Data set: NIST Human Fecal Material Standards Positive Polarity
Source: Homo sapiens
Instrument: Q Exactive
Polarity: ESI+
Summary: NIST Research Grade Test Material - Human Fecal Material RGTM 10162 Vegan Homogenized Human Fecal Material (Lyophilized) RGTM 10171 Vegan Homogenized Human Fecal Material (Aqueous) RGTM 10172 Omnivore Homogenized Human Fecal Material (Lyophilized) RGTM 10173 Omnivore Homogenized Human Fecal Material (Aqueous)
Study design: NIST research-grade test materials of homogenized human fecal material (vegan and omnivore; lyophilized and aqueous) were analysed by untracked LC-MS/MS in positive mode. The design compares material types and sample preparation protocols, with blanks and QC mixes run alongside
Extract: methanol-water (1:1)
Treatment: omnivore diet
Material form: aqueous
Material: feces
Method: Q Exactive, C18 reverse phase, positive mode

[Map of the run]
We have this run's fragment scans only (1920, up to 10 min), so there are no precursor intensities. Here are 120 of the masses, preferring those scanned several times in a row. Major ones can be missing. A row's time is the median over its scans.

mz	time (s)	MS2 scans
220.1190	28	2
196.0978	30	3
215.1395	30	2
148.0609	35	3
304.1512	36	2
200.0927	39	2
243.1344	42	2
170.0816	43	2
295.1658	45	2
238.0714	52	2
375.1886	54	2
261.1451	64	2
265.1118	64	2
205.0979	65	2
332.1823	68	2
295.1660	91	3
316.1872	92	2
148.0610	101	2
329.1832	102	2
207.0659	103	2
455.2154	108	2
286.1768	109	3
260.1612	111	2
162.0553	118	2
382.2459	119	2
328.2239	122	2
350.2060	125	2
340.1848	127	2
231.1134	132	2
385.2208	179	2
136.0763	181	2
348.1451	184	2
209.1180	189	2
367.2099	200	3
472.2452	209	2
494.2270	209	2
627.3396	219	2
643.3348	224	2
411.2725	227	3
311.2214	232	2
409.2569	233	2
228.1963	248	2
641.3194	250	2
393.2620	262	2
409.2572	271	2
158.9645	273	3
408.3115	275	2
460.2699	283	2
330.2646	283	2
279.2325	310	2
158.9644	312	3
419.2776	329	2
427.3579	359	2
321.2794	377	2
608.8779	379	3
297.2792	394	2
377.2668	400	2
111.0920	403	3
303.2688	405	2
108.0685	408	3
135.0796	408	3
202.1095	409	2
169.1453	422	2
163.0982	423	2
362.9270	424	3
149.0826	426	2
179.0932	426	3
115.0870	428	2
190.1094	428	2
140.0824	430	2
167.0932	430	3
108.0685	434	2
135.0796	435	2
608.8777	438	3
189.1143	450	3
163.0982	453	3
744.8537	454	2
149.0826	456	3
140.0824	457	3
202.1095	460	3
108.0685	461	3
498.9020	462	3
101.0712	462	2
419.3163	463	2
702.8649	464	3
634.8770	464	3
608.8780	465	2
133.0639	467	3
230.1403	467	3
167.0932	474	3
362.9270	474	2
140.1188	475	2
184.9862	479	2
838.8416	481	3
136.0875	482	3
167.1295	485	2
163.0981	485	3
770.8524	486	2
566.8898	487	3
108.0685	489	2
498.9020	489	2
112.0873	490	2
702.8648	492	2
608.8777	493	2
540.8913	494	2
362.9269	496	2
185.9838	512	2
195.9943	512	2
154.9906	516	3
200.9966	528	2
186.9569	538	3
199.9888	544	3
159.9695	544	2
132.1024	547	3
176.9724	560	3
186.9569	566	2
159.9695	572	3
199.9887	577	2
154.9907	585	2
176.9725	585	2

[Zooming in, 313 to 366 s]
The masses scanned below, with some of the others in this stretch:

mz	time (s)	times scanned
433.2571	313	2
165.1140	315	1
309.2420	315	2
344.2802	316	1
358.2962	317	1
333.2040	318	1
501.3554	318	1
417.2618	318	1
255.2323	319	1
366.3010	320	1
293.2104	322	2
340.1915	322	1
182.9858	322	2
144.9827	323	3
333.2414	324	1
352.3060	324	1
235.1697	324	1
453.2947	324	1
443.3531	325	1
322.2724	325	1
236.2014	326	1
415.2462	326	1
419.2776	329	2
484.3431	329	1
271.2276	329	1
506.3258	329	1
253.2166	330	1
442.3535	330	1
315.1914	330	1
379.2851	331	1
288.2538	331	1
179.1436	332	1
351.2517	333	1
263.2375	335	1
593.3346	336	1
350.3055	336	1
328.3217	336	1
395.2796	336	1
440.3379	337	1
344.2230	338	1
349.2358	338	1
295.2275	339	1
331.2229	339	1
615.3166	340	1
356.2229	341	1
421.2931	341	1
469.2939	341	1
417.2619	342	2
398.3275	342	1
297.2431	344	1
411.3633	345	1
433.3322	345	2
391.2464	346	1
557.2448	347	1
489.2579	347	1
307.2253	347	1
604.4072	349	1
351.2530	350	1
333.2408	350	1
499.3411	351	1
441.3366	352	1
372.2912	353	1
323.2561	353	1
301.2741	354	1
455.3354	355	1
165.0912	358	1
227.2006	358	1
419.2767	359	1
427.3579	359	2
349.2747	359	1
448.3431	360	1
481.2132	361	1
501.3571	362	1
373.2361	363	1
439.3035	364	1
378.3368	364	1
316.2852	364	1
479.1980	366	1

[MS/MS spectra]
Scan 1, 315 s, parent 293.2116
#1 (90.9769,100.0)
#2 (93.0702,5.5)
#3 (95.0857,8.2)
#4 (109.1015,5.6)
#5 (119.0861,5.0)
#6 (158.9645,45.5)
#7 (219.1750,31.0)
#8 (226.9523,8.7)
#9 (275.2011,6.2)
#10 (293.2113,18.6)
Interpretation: Composition C18H29O3+; not identified further. Some main peaks are unassigned, so the spectrum may be mixed.

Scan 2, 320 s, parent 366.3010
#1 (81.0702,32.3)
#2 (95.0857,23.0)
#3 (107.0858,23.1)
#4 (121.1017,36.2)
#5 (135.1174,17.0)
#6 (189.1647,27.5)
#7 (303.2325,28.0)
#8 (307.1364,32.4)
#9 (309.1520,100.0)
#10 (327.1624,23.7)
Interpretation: C22H40NO3+; most likely C22H36O3 as [M+NH4]+. No structure assigned.
Assigned peaks: m/z 303.2325 C20H31O2+; m/z 189.1647 C14H21+; m/z 135.1174 C10H15+; m/z 121.1017 C9H13+; m/z 107.0858 C8H11+; m/z 95.0857 C7H11+; m/z 81.0702 C6H9+

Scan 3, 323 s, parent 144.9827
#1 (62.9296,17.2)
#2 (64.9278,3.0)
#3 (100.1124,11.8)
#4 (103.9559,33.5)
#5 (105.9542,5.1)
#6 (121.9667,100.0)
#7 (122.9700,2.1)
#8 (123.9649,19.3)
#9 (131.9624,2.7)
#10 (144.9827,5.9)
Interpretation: Reads as inorganic or metal-containing ion.

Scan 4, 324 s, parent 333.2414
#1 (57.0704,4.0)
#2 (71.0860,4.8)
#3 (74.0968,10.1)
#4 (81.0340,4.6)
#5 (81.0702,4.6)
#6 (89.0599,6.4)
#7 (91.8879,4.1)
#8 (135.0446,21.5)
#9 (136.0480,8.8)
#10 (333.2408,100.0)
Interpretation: Fragments with one fitting formula: 89.0599 C4H9O2+, 81.0702 C6H9+, 81.0340 C5H5O+, 74.0968 C4H12N+, 71.0860 C5H11+, 57.0704 C4H9+. Possible markers: 89.0599 (polyethylene glycol unit). No formula scored well. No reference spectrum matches.

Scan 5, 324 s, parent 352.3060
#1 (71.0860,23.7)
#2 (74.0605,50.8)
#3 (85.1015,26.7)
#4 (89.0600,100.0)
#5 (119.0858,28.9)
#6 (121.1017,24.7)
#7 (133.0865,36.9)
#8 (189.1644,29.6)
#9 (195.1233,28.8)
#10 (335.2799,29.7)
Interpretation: Best ion formula, uncertain: C18H42NO5+. This scan alone may not settle the call.
Assigned peaks: m/z 335.2799 C18H39O5+ (NH3 lost); m/z 195.1233 C8H19O5+; m/z 189.1644 C14H21+; m/z 121.1017 C9H13+; m/z 119.0858 C9H11+; m/z 85.1015 C6H13+; m/z 71.0860 C5H11+

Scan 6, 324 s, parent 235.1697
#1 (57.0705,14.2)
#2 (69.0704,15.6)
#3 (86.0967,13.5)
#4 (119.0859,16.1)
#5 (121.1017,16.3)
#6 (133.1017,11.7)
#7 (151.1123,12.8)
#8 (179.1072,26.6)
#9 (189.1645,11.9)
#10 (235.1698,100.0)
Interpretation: Neutral losses: CH2O2 to 189.1645, C4H8 to 179.1072. Fragments with one fitting formula: 151.1123 C10H15O+, 133.1017 C10H13+, 121.1017 C9H13+, 119.0859 C9H11+, 86.0967 C5H12N+, 69.0704 C5H9+, 57.0705 C4H9+. Possible markers: 86.0967 (leucine or isoleucine immonium). No formula scored well. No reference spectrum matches.

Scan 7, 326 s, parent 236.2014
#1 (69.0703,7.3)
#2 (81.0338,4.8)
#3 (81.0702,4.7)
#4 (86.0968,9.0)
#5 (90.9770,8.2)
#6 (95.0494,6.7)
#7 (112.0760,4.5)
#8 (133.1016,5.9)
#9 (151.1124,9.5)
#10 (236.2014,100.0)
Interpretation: Probably FA 10:2 amide of piperidine, C15H25NO, as [M+H]+.
Assigned peaks: m/z 236.2014 C15H26NO+ (precursor); m/z 151.1124 C10H15O+ (C5H11N lost); m/z 133.1016 C10H13+; m/z 112.0760 C6H10NO+; m/z 95.0494 C6H7O+; m/z 86.0968 C5H12N+; m/z 81.0702 C6H9+; m/z 81.0338 C5H5O+; m/z 69.0703 C5H9+

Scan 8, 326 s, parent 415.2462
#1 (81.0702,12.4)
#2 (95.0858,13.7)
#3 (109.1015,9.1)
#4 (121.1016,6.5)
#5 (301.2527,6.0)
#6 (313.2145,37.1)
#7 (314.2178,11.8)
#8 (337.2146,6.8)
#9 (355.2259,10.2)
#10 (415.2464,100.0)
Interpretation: C23H36NaO5+; most likely C23H36O5 as [M+Na]+. No structure assigned.
Assigned peaks: m/z 415.2464 C23H36NaO5+ (precursor); m/z 355.2259 C21H32NaO3+ (C2H4O2 lost); m/z 337.2146 C21H30NaO2+ (C2H6O3 lost); m/z 313.2145 C19H30NaO2+; m/z 301.2527 C21H33O+; m/z 121.1016 C9H13+; m/z 109.1015 C8H13+; m/z 95.0858 C7H11+; m/z 81.0702 C6H9+

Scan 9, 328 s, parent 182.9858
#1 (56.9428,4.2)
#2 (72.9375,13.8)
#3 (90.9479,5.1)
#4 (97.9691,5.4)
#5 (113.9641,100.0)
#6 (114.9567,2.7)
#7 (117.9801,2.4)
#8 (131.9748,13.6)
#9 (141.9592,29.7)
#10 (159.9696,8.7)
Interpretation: Reads as inorganic or metal-containing ion.

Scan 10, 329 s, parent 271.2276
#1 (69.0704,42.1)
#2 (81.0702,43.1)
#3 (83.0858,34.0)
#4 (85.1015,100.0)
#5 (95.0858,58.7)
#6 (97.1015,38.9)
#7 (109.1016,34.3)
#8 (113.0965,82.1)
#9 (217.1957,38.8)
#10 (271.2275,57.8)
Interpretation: C16H31O3+; most likely C16H30O3 as [M+H]+. No structure assigned.
Assigned peaks: m/z 271.2275 C16H31O3+ (precursor); m/z 217.1957 C16H25+ (3 H2O lost); m/z 113.0965 C7H13O+; m/z 109.1016 C8H13+; m/z 97.1015 C7H13+; m/z 95.0858 C7H11+; m/z 85.1015 C6H13+; m/z 83.0858 C6H11+; m/z 81.0702 C6H9+; m/z 69.0704 C5H9+

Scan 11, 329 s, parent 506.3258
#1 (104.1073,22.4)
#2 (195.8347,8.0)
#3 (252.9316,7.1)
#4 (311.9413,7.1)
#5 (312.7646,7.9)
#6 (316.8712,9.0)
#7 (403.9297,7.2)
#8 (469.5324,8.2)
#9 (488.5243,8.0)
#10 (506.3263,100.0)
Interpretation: Composition C30H45NNaO4+; not identified further. This ion alone may not settle the call.

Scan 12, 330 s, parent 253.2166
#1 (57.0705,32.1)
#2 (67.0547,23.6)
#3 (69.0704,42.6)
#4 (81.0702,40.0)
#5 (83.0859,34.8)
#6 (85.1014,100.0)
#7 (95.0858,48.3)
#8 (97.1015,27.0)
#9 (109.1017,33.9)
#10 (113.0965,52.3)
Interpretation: Comes out with scan 10, and the two masses fit one molecule, C16H30O3, as [M+H]+ there and [M+H-H2O]+ here. The ion is then C16H29O2+.
Assigned peaks: m/z 113.0965 C7H13O+; m/z 109.1017 C8H13+; m/z 97.1015 C7H13+; m/z 95.0858 C7H11+; m/z 85.1014 C6H13+; m/z 83.0859 C6H11+; m/z 81.0702 C6H9+; m/z 69.0704 C5H9+; m/z 67.0547 C5H7+; m/z 57.0705 C4H9+

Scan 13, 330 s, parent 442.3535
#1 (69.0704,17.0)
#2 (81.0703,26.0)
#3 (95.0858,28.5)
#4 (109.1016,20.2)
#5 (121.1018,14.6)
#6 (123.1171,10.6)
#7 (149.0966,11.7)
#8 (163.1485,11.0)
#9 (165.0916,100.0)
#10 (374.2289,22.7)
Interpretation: Candidate ion formulas, none certain: C25H48NO5+ 0.79. Assuming C25H48NO5+: peaks explained: 165.0916 C10H13O2+, 163.1485 C12H19+, 149.0966 C10H13O+, 123.1171 C9H15+, 121.1018 C9H13+, 109.1016 C8H13+, 95.0858 C7H11+, 81.0703 C6H9+, 69.0704 C5H9+. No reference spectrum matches.

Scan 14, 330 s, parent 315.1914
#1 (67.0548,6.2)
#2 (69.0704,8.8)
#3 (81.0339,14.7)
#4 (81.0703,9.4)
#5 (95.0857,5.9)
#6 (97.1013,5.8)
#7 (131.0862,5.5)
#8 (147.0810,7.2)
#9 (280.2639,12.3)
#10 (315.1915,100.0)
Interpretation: Elutes with scan 10, and together they fit one molecule, C16H30O3, as [M+H]+ there and [M+2Na-H]+ here. Going by this scan only: Fragments with one fitting formula: 131.0862 C10H11+, 97.1013 C7H13+, 95.0857 C7H11+, 81.0703 C6H9+, 81.0339 C5H5O+, 69.0704 C5H9+, 67.0548 C5H7+. No formula scored well. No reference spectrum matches.

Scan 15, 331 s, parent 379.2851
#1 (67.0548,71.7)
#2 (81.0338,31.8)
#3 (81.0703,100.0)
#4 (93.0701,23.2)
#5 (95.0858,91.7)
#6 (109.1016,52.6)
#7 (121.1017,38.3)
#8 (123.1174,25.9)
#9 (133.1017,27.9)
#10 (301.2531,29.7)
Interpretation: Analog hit: Methyl Deoxycholate | COC(=O)CCC(C)C1CCC2C3CCC4CC(O)CCC4(C)C3CC(O)C12C | [M+H]+ | delta -28.0313 | -C2H4. Ion C23H39O4+, neutral C23H38O4. The link is tentative.
Assigned peaks: m/z 133.1017 C10H13+; m/z 123.1174 C9H15+; m/z 121.1017 C9H13+; m/z 109.1016 C8H13+; m/z 95.0858 C7H11+; m/z 93.0701 C7H9+; m/z 81.0703 C6H9+; m/z 81.0338 C5H5O+; m/z 67.0548 C5H7+

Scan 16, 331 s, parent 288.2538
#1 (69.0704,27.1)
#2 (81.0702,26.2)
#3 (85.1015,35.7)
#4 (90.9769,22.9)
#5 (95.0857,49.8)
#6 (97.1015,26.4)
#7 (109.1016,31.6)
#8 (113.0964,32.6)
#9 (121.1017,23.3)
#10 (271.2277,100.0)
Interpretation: Elutes with scan 10, and the two masses fit one molecule, C16H30O3, as [M+H]+ there and [M+NH4]+ here. That would make the ion C16H34NO3+.
Assigned peaks: m/z 271.2277 C16H31O3+ (NH3 lost); m/z 121.1017 C9H13+; m/z 113.0964 C7H13O+; m/z 109.1016 C8H13+; m/z 97.1015 C7H13+; m/z 95.0857 C7H11+; m/z 85.1015 C6H13+; m/z 81.0702 C6H9+; m/z 69.0704 C5H9+

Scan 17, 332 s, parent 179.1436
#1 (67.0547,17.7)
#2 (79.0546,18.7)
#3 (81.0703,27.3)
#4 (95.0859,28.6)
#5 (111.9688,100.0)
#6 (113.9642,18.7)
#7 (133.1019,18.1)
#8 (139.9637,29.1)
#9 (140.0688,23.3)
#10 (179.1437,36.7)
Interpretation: Composition C12H19O+; not identified further.
Assigned peaks: m/z 179.1437 C12H19O+ (precursor); m/z 133.1019 C10H13+ (C2H6O lost); m/z 95.0859 C7H11+ (C5H8O lost); m/z 81.0703 C6H9+ (C6H10O lost); m/z 79.0546 C6H7+; m/z 67.0547 C5H7+

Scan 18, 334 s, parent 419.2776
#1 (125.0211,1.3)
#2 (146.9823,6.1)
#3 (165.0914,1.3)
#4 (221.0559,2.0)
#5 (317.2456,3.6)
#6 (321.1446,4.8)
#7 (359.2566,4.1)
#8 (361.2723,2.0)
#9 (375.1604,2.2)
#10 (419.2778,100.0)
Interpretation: Best ion formula, uncertain: C23H40NaO5+. This scan alone may not settle the call.

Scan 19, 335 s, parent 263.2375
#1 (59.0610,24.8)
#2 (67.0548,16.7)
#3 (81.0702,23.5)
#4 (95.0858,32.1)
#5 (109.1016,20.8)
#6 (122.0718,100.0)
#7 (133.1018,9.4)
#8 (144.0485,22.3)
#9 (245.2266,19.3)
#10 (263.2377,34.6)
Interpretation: Composition C18H31O+; not identified further.

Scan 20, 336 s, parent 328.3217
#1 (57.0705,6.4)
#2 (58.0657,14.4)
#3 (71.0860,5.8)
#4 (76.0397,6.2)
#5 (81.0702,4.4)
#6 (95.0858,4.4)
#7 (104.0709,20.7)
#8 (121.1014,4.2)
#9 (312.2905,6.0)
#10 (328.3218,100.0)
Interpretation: [M+H]+ of C20H41NO2; a weak lead is carboxymethyl-hexadecyl-dimethylazanium, CCCCCCCCCCCCCCCC[N+](C)(C)CC(=O)[O-] or something close to it.
Assigned peaks: m/z 328.3218 C20H42NO2+ (precursor); m/z 312.2905 C19H38NO2+ (CH4 lost); m/z 121.1014 C9H13+; m/z 104.0709 C4H10NO2+; m/z 95.0858 C7H11+; m/z 81.0702 C6H9+; m/z 76.0397 C2H6NO2+; m/z 71.0860 C5H11+; m/z 58.0657 C3H8N+; m/z 57.0705 C4H9+

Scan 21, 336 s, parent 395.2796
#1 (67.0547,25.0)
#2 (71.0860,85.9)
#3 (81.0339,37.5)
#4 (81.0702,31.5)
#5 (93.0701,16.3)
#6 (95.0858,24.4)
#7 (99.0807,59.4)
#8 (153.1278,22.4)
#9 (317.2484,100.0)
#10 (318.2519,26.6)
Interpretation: C23H39O5+; most likely C23H38O5 as [M+H]+. No structure assigned. This ion alone may not settle the call.
Assigned peaks: m/z 317.2484 C21H33O2+ (C2H6O3 lost); m/z 153.1278 C10H17O+; m/z 99.0807 C6H11O+; m/z 95.0858 C7H11+; m/z 93.0701 C7H9+; m/z 81.0702 C6H9+; m/z 81.0339 C5H5O+; m/z 71.0860 C5H11+; m/z 67.0547 C5H7+

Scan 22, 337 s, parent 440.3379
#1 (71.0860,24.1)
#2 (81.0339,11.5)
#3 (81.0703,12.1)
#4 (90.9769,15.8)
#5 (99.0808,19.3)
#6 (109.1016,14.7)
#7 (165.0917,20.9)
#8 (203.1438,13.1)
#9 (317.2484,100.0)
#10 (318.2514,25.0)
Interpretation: Fragments with one fitting formula: 165.0917 C10H13O2+, 109.1016 C8H13+, 99.0808 C6H11O+, 81.0703 C6H9+, 81.0339 C5H5O+, 71.0860 C5H11+. Candidate ion formulas, none certain: C25H46NO5+ 0.44. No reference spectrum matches.

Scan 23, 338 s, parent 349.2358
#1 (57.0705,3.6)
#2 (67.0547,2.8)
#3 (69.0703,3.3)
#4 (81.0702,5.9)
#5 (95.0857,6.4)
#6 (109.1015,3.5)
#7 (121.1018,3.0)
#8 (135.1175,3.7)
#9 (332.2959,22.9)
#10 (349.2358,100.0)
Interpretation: Best ion formula, uncertain: C19H34NaO4+. Possibly formed in the source.
Assigned peaks: m/z 349.2358 C19H34NaO4+ (precursor); m/z 135.1175 C10H15+; m/z 121.1018 C9H13+; m/z 109.1015 C8H13+; m/z 95.0857 C7H11+; m/z 81.0702 C6H9+; m/z 69.0703 C5H9+; m/z 67.0547 C5H7+; m/z 57.0705 C4H9+

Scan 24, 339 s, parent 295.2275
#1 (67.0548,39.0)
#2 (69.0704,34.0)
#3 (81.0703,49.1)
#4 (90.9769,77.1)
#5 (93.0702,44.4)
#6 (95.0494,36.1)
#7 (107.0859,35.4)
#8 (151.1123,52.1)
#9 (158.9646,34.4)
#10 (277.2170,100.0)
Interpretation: Composition C18H31O3+; not identified further.
Assigned peaks: m/z 277.2170 C18H29O2+ (H2O lost); m/z 151.1123 C10H15O+; m/z 107.0859 C8H11+; m/z 95.0494 C6H7O+; m/z 93.0702 C7H9+; m/z 81.0703 C6H9+; m/z 69.0704 C5H9+; m/z 67.0548 C5H7+

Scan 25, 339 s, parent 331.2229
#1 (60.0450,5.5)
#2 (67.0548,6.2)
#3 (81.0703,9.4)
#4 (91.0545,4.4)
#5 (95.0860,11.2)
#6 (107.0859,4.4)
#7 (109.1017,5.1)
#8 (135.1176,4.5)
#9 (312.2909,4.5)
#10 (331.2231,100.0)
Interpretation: Fragments with one fitting formula: 135.1176 C10H15+, 109.1017 C8H13+, 107.0859 C8H11+, 95.0860 C7H11+, 91.0545 C7H7+, 81.0703 C6H9+, 67.0548 C5H7+, 60.0450 C2H6NO+. Possible markers: 91.0545 (benzyl or tropylium). Candidate ion formulas, none certain: C16H31N2O5+ 0.22. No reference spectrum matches.

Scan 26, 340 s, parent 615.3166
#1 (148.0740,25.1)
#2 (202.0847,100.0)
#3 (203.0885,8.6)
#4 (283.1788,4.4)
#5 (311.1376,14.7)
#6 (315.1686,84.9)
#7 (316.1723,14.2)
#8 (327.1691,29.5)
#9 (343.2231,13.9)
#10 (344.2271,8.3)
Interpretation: C33H44N4NaO6+; most likely C33H44N4O6 as [M+Na]+. No structure assigned. Likely class: Tetrapyrroles and derivatives.
Assigned peaks: m/z 343.2231 C17H31N2O5+; m/z 327.1691 C17H24N2NaO3+; m/z 315.1686 C16H24N2NaO3+; m/z 311.1376 C16H20N2NaO3+; m/z 283.1788 C16H24N2NaO+; m/z 202.0847 C10H13NNaO2+; m/z 148.0740 C7H11NNaO+
Structure candidates for C33H44N4O6 [M+Na]+, most likely first: C=CC1=C(C)C(Cc2[nH]c(CC3=C(CCC(=O)O)C(C)C(=CC4NC(=O)C(C)C4CC)N3)c(CCC(=O)O)c2C)NC1=O 0.14; other 0.86

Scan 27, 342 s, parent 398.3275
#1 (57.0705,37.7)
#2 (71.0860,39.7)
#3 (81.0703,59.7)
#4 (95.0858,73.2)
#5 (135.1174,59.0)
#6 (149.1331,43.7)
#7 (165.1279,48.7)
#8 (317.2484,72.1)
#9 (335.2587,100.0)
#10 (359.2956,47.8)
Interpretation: C23H44NO4+; most likely C23H40O4 as [M+NH4]+. No structure assigned.
Assigned peaks: m/z 335.2587 C21H35O3+; m/z 317.2484 C21H33O2+; m/z 165.1279 C11H17O+; m/z 149.1331 C11H17+; m/z 135.1174 C10H15+; m/z 95.0858 C7H11+; m/z 81.0703 C6H9+; m/z 71.0860 C5H11+; m/z 57.0705 C4H9+

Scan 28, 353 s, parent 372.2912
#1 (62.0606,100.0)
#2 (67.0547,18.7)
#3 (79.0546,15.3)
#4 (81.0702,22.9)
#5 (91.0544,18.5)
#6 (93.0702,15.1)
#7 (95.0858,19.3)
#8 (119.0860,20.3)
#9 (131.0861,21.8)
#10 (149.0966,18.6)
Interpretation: Fragments are those of a N-acylethanolamine. Mass fits NAE 22:6, C24H37NO2, as [M+H]+. The chain is known only by its carbons and double bonds.
Assigned peaks: m/z 149.0966 C10H13O+; m/z 131.0861 C10H11+; m/z 119.0860 C9H11+; m/z 95.0858 C7H11+; m/z 93.0702 C7H9+; m/z 91.0544 C7H7+; m/z 81.0702 C6H9+; m/z 79.0546 C6H7+; m/z 67.0547 C5H7+; m/z 62.0606 C2H8NO+

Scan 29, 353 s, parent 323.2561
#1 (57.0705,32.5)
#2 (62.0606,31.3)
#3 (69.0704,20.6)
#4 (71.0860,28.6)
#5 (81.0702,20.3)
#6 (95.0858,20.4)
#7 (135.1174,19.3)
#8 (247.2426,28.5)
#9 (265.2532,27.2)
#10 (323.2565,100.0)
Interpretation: C18H36NaO3+; most likely C18H36O3 as [M+Na]+. No structure assigned. Likely class: Fatty Acyls. This ion alone may not settle the call.
Assigned peaks: m/z 323.2565 C18H36NaO3+ (precursor); m/z 265.2532 C18H33O+; m/z 247.2426 C18H31+; m/z 135.1174 C10H15+; m/z 95.0858 C7H11+; m/z 81.0702 C6H9+; m/z 71.0860 C5H11+; m/z 69.0704 C5H9+; m/z 57.0705 C4H9+

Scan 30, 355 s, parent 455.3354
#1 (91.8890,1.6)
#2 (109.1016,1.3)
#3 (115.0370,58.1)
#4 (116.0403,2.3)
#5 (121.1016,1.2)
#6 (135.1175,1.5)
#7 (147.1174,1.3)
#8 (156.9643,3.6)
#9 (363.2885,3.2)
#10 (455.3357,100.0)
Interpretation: C24H48NaO6+; most likely C24H48O6 as [M+Na]+. No structure assigned.
Assigned peaks: m/z 455.3357 C24H48NaO6+ (precursor); m/z 363.2885 C21H40NaO3+ (C3H8O3 lost); m/z 115.0370 C3H8NaO3+

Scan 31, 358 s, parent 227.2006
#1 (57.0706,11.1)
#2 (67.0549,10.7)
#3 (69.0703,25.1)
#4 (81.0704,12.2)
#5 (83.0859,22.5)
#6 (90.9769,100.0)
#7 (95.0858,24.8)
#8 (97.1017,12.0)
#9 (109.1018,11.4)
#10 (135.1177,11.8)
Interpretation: C14H27O2+; most likely C14H26O2 as [M+H]+. No structure assigned. Likely class: Fatty Acyls.
Assigned peaks: m/z 109.1018 C8H13+; m/z 97.1017 C7H13+; m/z 95.0858 C7H11+; m/z 83.0859 C6H11+; m/z 81.0704 C6H9+; m/z 69.0703 C5H9+; m/z 67.0549 C5H7+; m/z 57.0706 C4H9+

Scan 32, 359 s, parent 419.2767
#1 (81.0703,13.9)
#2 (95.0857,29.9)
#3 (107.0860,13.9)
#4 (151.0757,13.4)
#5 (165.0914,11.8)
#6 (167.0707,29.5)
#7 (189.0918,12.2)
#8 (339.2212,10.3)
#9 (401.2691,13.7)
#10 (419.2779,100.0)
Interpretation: Best ion formula, uncertain: C23H40NaO5+. This scan alone may not settle the call.
Assigned peaks: m/z 419.2779 C23H40NaO5+ (precursor); m/z 189.0918 C12H13O2+; m/z 167.0707 C9H11O3+; m/z 165.0914 C10H13O2+; m/z 151.0757 C9H11O2+; m/z 107.0860 C8H11+; m/z 95.0857 C7H11+; m/z 81.0703 C6H9+

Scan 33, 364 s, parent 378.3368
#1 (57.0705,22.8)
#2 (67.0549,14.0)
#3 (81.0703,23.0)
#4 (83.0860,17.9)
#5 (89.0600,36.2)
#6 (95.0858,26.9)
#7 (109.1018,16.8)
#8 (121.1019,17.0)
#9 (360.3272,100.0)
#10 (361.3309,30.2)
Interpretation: Composition C24H44NO2+; not identified further.
Assigned peaks: m/z 360.3272 C24H42NO+ (H2O lost); m/z 121.1019 C9H13+; m/z 109.1018 C8H13+; m/z 95.0858 C7H11+; m/z 83.0860 C6H11+; m/z 81.0703 C6H9+; m/z 67.0549 C5H7+; m/z 57.0705 C4H9+

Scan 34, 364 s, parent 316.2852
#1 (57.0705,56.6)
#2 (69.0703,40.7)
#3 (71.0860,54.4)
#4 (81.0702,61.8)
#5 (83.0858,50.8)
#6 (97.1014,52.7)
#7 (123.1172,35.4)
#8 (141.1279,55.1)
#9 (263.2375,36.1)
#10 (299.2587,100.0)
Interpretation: Composition C18H38NO3+; not identified further. Likely class: Fatty Acyls.
Assigned peaks: m/z 299.2587 C18H35O3+ (NH3 lost); m/z 263.2375 C18H31O+ (2 H2O + NH3 lost); m/z 141.1279 C9H17O+; m/z 123.1172 C9H15+; m/z 97.1014 C7H13+; m/z 83.0858 C6H11+; m/z 81.0702 C6H9+; m/z 71.0860 C5H11+; m/z 69.0703 C5H9+; m/z 57.0705 C4H9+

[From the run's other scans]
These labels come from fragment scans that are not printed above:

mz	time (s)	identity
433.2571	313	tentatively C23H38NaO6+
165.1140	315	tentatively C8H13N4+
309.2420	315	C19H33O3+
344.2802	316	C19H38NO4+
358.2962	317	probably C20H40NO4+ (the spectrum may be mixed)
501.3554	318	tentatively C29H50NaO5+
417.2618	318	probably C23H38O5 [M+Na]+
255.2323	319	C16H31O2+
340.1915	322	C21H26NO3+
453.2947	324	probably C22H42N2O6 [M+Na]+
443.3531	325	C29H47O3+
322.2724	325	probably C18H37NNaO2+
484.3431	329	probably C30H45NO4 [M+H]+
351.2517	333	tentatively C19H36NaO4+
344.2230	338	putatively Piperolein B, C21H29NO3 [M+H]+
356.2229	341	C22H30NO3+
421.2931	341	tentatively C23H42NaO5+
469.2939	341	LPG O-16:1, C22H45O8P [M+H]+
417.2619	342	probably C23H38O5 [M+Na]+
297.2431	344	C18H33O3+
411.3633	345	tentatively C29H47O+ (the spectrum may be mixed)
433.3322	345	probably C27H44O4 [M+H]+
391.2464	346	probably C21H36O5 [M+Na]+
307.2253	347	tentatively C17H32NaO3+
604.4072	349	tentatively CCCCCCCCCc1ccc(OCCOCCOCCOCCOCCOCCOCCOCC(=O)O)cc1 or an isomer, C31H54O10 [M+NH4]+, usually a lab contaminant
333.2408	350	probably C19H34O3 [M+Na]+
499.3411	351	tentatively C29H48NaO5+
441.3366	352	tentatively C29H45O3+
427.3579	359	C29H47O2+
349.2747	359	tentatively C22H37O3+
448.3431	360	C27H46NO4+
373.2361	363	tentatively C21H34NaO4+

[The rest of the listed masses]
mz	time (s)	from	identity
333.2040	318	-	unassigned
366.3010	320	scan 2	probably C22H36O3 [M+NH4]+
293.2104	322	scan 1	probably C18H29O3+ (the spectrum may be mixed)
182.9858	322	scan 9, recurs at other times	probably an inorganic or metal-containing ion (perhaps background, or a peak's tail)
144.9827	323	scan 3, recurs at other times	probably an inorganic or metal-containing ion (perhaps background, or a peak's tail)
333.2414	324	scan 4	unassigned
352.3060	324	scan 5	tentatively C18H42NO5+
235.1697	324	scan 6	unassigned
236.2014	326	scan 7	likely FA 10:2 amide of piperidine, C15H25NO [M+H]+
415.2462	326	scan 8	probably C23H36O5 [M+Na]+
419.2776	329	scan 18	tentatively C23H40NaO5+
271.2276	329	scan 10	probably C16H30O3 [M+H]+
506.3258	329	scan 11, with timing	probably [M+Na]+ of the molecule that gives 484.3431 (C30H45NO4)
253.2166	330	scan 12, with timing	probably [M+H-H2O]+ of the molecule that gives 271.2276 (C16H30O3)
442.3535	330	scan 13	unassigned
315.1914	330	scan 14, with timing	probably [M+2Na-H]+ of the molecule that gives 271.2276 (C16H30O3)
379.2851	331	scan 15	probably C23H38O4 [M+H]+
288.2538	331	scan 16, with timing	probably [M+NH4]+ of the molecule that gives 271.2276 (C16H30O3)
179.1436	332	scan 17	C12H19O+
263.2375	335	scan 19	probably C18H31O+
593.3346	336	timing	probably [M+H]+ of the molecule that gives 615.3166 (C33H44N4O6)
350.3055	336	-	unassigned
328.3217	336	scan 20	tentatively carboxymethyl-hexadecyl-dimethylazanium or an isomer, C20H41NO2 [M+H]+, usually a lab contaminant
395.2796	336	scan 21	probably C23H38O5 [M+H]+
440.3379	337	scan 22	unassigned
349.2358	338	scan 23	tentatively C19H34NaO4+
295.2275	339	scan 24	C18H31O3+
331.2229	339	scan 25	unassigned
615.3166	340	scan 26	probably C33H44N4O6 [M+Na]+
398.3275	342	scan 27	probably C23H40O4 [M+NH4]+
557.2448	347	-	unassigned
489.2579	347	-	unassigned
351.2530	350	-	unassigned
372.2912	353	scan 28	NAE 22:6, C24H37NO2 [M+H]+
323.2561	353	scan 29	probably C18H36O3 [M+Na]+
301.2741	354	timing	probably [M+H]+ of the molecule that gives 323.2561 (C18H36O3)
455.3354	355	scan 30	probably C24H48O6 [M+Na]+
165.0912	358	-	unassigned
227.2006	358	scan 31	probably C14H26O2 [M+H]+
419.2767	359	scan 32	tentatively C23H40NaO5+
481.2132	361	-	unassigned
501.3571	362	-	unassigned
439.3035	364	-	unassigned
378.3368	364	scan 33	C24H44NO2+
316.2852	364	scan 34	C18H38NO3+
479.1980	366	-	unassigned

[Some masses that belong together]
- At 329 s, 2 masses probably come from one molecule, C30H45NO4: 484.3431 [M+H]+ and 506.3258 [M+Na]+.
- At 329 s, 4 masses probably come from one molecule, C16H30O3: 271.2276 [M+H]+, 288.2538 [M+NH4]+, 253.2166 [M+H-H2O]+ and 315.1914 [M+2Na-H]+.
- At 340 s, 2 masses probably come from one molecule, C33H44N4O6: 615.3166 [M+Na]+ and 593.3346 [M+H]+.
- At 353 s, 2 masses probably come from one molecule, C18H36O3: 323.2561 [M+Na]+ and 301.2741 [M+H]+.